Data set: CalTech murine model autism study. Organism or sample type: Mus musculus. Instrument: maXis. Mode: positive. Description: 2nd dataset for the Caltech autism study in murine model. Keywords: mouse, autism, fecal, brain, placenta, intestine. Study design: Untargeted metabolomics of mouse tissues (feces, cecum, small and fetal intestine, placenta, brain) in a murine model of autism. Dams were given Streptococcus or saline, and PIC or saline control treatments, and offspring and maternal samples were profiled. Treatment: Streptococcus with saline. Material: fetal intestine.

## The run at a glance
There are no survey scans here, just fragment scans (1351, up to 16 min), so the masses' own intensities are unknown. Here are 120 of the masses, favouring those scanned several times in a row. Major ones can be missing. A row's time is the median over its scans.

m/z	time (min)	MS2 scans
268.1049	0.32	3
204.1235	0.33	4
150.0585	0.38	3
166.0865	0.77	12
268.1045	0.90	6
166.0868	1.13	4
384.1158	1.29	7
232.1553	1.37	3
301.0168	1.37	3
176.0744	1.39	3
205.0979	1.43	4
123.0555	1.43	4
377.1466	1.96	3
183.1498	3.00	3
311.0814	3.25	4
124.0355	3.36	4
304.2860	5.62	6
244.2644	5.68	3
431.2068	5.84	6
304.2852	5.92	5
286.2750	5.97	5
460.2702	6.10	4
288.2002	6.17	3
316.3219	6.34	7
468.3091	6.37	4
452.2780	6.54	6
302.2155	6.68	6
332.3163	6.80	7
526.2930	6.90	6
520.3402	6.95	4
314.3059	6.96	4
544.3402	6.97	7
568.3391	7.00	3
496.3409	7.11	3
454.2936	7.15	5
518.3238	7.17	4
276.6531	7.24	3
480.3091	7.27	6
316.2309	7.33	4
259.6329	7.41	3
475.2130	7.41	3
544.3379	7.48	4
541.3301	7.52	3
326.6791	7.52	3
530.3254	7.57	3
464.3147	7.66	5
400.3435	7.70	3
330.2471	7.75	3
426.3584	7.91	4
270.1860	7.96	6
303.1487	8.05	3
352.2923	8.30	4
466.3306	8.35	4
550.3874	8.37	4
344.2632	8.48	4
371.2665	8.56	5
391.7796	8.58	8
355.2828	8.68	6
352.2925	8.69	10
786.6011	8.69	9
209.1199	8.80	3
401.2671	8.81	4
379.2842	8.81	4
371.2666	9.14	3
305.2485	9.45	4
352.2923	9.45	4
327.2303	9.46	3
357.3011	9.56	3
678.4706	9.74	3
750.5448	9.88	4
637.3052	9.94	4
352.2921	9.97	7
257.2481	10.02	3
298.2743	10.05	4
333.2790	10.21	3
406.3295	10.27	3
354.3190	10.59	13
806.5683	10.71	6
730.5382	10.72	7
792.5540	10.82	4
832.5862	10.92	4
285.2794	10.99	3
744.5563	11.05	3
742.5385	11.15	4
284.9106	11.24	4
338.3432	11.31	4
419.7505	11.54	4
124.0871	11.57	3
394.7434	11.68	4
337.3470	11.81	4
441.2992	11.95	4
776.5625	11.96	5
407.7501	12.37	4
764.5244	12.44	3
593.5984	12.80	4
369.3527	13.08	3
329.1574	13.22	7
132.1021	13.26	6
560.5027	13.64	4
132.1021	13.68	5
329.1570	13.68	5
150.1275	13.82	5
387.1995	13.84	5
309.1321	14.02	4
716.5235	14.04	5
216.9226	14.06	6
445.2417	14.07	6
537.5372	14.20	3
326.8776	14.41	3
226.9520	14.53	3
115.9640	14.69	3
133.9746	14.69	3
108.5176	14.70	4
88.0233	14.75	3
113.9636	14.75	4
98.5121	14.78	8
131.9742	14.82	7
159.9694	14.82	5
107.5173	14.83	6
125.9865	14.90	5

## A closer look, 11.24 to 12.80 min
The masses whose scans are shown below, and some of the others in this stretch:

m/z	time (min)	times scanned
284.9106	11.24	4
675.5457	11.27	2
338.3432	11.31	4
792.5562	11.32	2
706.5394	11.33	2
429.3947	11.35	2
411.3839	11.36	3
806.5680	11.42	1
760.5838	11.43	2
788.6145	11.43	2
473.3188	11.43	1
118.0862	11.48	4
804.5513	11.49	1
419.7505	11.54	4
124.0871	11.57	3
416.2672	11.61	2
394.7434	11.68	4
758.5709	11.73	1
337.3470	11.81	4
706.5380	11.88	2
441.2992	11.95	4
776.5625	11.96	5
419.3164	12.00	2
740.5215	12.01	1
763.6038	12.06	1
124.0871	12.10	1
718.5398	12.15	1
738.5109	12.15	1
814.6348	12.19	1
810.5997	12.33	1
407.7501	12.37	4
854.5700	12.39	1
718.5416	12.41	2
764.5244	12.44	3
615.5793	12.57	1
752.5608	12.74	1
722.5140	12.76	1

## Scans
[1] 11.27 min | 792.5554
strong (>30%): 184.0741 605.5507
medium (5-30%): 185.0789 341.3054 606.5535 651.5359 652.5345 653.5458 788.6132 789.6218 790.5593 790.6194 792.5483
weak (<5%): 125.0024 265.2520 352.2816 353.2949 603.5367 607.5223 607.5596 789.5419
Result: Best ion formula, uncertain: C45H79NO8P+. This scan alone may not settle the call.

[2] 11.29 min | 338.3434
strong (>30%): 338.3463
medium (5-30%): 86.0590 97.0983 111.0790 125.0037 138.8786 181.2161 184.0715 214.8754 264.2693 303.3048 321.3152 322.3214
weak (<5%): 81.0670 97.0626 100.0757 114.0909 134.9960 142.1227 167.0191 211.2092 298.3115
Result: Precursor loses NH3 to 321.3152, H2O + NH3 to 303.3048. Fragments with one fitting formula: 142.1227 C8H16NO+, 114.0909 C6H12NO+, 100.0757 C5H10NO+.

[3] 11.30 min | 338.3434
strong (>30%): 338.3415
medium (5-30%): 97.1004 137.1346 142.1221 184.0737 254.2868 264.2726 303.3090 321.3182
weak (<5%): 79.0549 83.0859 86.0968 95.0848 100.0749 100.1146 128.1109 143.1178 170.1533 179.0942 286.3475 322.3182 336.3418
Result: Fragments with one fitting formula: 97.1004 C7H13+, 95.0848 C7H11+, 83.0859 C6H11+.

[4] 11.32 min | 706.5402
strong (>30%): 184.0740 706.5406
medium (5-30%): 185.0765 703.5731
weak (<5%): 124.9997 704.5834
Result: Fragments are those of a phosphatidylcholine. Mass fits PC 30:0, C38H76NO8P, as [M+H]+.

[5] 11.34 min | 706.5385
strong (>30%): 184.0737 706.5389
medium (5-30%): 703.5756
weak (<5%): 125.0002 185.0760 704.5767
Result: PC 30:0, C38H76NO8P, [M+H]+; phosphatidylcholine by its class-specific fragments.
Annotated peaks: 706.5389 C38H77NO8P+ precursor; 184.0737 C5H15NO4P+

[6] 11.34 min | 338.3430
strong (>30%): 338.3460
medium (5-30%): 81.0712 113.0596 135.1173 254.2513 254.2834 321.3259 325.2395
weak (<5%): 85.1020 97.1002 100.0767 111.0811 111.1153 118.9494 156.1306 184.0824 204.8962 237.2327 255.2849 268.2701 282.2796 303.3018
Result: Precursor loses C4H8 to 282.2796. Fragments with one fitting formula: 113.0596 C6H9O2+.

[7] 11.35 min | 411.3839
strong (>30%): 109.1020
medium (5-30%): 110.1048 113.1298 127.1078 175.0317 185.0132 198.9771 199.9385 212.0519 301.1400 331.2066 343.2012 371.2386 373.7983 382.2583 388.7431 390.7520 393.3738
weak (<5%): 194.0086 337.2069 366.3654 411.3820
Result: Best ion formula, uncertain: C26H51O3+.

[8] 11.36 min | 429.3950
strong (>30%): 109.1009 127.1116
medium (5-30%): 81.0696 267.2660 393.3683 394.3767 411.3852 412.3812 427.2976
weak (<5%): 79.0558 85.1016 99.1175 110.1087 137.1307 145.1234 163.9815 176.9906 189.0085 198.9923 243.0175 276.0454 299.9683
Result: Best ion formula, uncertain: C26H53O4+. This scan alone may not settle the call. Estimated probability 0.82.
Annotated peaks: 127.1116 C8H15O+; 109.1009 C8H13+; 81.0696 C6H9+

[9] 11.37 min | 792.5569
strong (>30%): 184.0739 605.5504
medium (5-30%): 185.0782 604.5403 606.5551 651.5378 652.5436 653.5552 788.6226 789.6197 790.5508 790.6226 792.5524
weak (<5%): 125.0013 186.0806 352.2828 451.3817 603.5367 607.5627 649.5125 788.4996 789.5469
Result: Ion formula C45H79NO8P+; adduct and structure open. Estimated probability 0.96. Likely class: Glycerophospholipids. This scan alone may not settle the call.
Annotated peaks: 792.5524 C45H79NO8P+ precursor; 605.5504 C39H73O4+; 352.2828 C21H38NO3+; 184.0739 C5H15NO4P+

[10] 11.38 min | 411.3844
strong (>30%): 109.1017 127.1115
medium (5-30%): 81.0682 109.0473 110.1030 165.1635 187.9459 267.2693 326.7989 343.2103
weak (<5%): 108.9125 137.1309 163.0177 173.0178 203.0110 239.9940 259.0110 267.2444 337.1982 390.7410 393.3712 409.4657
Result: Ion C26H51O3+, likely [M+H]+ of C26H50O3; structure open. This scan alone may not settle the call. Estimated probability 0.76.
Ranked candidates for C26H50O3 [M+H]+: 12% 4-(oxolan-2-yl)butan-2-yl octadecanoate, CCCCCCCCCCCCCCCCCC(=O)OC(C)CCC1CCCO1; 88% other
Annotated peaks: 393.3712 C26H49O2+ loss of H2O; 165.1635 C12H21+; 127.1115 C8H15O+; 109.1017 C8H13+

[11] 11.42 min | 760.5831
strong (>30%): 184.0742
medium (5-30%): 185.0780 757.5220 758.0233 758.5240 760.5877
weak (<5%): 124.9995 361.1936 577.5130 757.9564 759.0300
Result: [M+H]+ of PC 34:1, C42H82NO8P (rule-based lipid annotation).

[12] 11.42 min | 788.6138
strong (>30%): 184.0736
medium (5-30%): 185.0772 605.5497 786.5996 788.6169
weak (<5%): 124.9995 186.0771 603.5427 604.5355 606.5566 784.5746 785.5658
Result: Fragments are those of a phosphatidylcholine. Mass fits PC 36:1, C44H86NO8P, as [M+H]+. Sum composition; the individual chains are not resolved.
Annotated peaks: 788.6169 C44H87NO8P+ precursor; 605.5497 C39H73O4+; 184.0736 C5H15NO4P+

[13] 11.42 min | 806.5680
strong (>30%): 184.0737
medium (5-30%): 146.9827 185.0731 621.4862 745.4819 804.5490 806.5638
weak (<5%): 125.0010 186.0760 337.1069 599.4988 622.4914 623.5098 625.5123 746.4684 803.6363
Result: Ion C46H81NO8P+, likely [M+H]+ of C46H80NO8P; structure open. Estimated probability 0.92. Likely class: Glycerophospholipids.
Annotated peaks: 806.5638 C46H81NO8P+ precursor; 184.0737 C5H15NO4P+

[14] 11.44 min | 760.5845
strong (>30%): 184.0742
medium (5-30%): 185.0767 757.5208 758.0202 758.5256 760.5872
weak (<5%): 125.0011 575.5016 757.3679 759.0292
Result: Lipid: PC 34:1 (C42H82NO8P, [M+H]+). Only the total of carbons and double bonds is known.

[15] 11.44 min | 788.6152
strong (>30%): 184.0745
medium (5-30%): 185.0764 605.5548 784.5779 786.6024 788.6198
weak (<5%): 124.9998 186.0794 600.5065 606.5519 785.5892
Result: Ion C44H87NO8P+, likely [M+H]+ of C44H86NO8P; structure open. Estimated probability 0.95. Likely class: Glycerophospholipids.

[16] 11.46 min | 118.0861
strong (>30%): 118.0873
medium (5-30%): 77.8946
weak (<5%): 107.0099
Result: Best ion formula, uncertain: C5H12NO2+. This scan alone may not settle the call.

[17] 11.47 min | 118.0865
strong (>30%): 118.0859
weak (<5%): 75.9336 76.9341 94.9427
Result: Best ion formula, uncertain: C5H12NO2+. This scan alone may not settle the call.

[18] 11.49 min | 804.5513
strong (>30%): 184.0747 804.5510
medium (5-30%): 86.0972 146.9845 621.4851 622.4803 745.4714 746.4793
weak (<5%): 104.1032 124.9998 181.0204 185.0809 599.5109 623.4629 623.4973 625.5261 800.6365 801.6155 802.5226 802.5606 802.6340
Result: Lipid PC 38:7 (C46H78NO8P, [M+H]+); chains and positions are not fixed. Estimated probability 0.92.
Annotated peaks: 804.5510 C46H79NO8P+ precursor; 184.0747 C12H10NO+; 146.9845 C4H4O4P+; 86.0972 C5H12N+

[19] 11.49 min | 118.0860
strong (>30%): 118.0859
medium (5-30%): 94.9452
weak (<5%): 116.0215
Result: Best ion formula, uncertain: C5H12NO2+. This scan alone may not settle the call.

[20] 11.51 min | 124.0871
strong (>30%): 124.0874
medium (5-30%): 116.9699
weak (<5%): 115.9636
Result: Ion formula C6H10N3+; adduct and structure open. This scan alone may not settle the call.

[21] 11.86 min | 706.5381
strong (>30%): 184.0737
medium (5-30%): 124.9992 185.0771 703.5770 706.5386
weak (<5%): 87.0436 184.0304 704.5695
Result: phosphatidylcholine; PC 30:0; C38H76NO8P; [M+H]+.
Annotated peaks: 706.5386 C38H77NO8P+ precursor; 184.0737 C5H15NO4P+; 124.9992 C2H6O4P+

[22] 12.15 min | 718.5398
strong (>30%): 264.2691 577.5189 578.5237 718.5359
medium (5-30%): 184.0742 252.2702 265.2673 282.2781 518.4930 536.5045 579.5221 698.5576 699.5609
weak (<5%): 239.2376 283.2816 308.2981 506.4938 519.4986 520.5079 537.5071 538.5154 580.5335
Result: Ion formula C39H77NO8P+; adduct and structure open. Estimated probability 0.99.
Annotated peaks: 718.5359 C39H77NO8P+ precursor; 577.5189 C37H69O4+; 536.5045 C34H66NO3+; 518.4930 C34H64NO2+; 282.2781 C18H36NO+

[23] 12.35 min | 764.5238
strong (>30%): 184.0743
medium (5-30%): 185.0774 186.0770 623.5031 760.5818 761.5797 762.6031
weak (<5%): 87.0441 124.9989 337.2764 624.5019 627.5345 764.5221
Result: Level 4: C43H75NO8P+.
Annotated peaks: 764.5221 C43H75NO8P+ precursor; 623.5031 C41H67O4+; 124.9989 C2H6O4P+

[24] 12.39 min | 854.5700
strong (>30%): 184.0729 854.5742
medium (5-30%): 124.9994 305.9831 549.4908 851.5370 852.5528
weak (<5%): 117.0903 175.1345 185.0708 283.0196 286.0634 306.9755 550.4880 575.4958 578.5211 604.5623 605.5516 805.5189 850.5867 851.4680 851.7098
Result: Fragments are those of a phosphatidylcholine. Mass fits PC 42:10, C50H80NO8P, as [M+H]+.
Annotated peaks: 854.5742 C50H81NO8P+ precursor; 549.4908 C38H63NO+•; 184.0729 C5H15NO4P+; 124.9994 C2H6O4P+

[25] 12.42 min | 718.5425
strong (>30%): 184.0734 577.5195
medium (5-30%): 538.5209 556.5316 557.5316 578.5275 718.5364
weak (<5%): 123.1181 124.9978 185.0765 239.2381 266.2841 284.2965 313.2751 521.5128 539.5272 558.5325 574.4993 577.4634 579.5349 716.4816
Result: Ion formula C39H77NO8P+; adduct and structure open. Estimated probability 1.00. Likely class: Glycerophospholipids.
Annotated peaks: 718.5364 C39H77NO8P+ precursor; 579.5349 C37H71O4+; 578.5275 C33H73NO4P+; 577.5195 C37H69O4+; 184.0734 C5H15NO4P+

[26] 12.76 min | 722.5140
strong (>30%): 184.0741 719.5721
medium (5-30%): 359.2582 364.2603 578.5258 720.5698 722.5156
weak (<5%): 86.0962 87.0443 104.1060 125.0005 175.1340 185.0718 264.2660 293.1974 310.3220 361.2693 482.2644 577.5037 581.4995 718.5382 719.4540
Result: Ion formula C41H73NO7P+; adduct and structure open.

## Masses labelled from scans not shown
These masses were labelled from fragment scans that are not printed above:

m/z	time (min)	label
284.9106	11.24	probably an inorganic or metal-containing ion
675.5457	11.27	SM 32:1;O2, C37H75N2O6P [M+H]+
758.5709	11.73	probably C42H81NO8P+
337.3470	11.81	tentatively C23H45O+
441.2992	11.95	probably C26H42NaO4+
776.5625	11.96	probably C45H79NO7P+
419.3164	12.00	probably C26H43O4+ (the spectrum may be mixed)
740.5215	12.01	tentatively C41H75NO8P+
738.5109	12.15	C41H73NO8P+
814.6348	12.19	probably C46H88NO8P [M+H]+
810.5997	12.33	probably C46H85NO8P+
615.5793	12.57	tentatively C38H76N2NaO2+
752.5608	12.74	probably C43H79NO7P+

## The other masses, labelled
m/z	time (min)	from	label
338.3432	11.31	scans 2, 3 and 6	unassigned
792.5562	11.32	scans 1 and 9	tentatively C45H79NO8P+
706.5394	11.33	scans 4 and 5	PC 30:0, C38H76NO8P [M+H]+
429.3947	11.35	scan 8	tentatively C26H53O4+
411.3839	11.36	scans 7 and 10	probably C26H50O3 [M+H]+
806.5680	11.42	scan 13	probably C46H80NO8P [M+H]+
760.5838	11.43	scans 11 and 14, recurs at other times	PC 34:1, C42H82NO8P [M+H]+ (perhaps background, or a peak's tail)
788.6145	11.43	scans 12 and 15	PC 36:1, C44H86NO8P [M+H]+
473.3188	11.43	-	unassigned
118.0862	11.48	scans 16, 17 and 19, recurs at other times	tentatively C5H12NO2+ (perhaps background, or a peak's tail)
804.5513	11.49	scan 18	PC 38:7, C46H78NO8P [M+H]+
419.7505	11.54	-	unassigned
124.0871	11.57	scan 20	probably C6H10N3+
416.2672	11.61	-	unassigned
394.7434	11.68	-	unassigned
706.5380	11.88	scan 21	PC 30:0, C38H76NO8P [M+H]+
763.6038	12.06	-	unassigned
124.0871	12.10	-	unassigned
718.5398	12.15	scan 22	C39H77NO8P+
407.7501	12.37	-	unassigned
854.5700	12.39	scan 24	PC 42:10, C50H80NO8P [M+H]+
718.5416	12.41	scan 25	C39H77NO8P+
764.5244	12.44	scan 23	C43H75NO8P+
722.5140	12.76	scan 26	probably C41H73NO7P+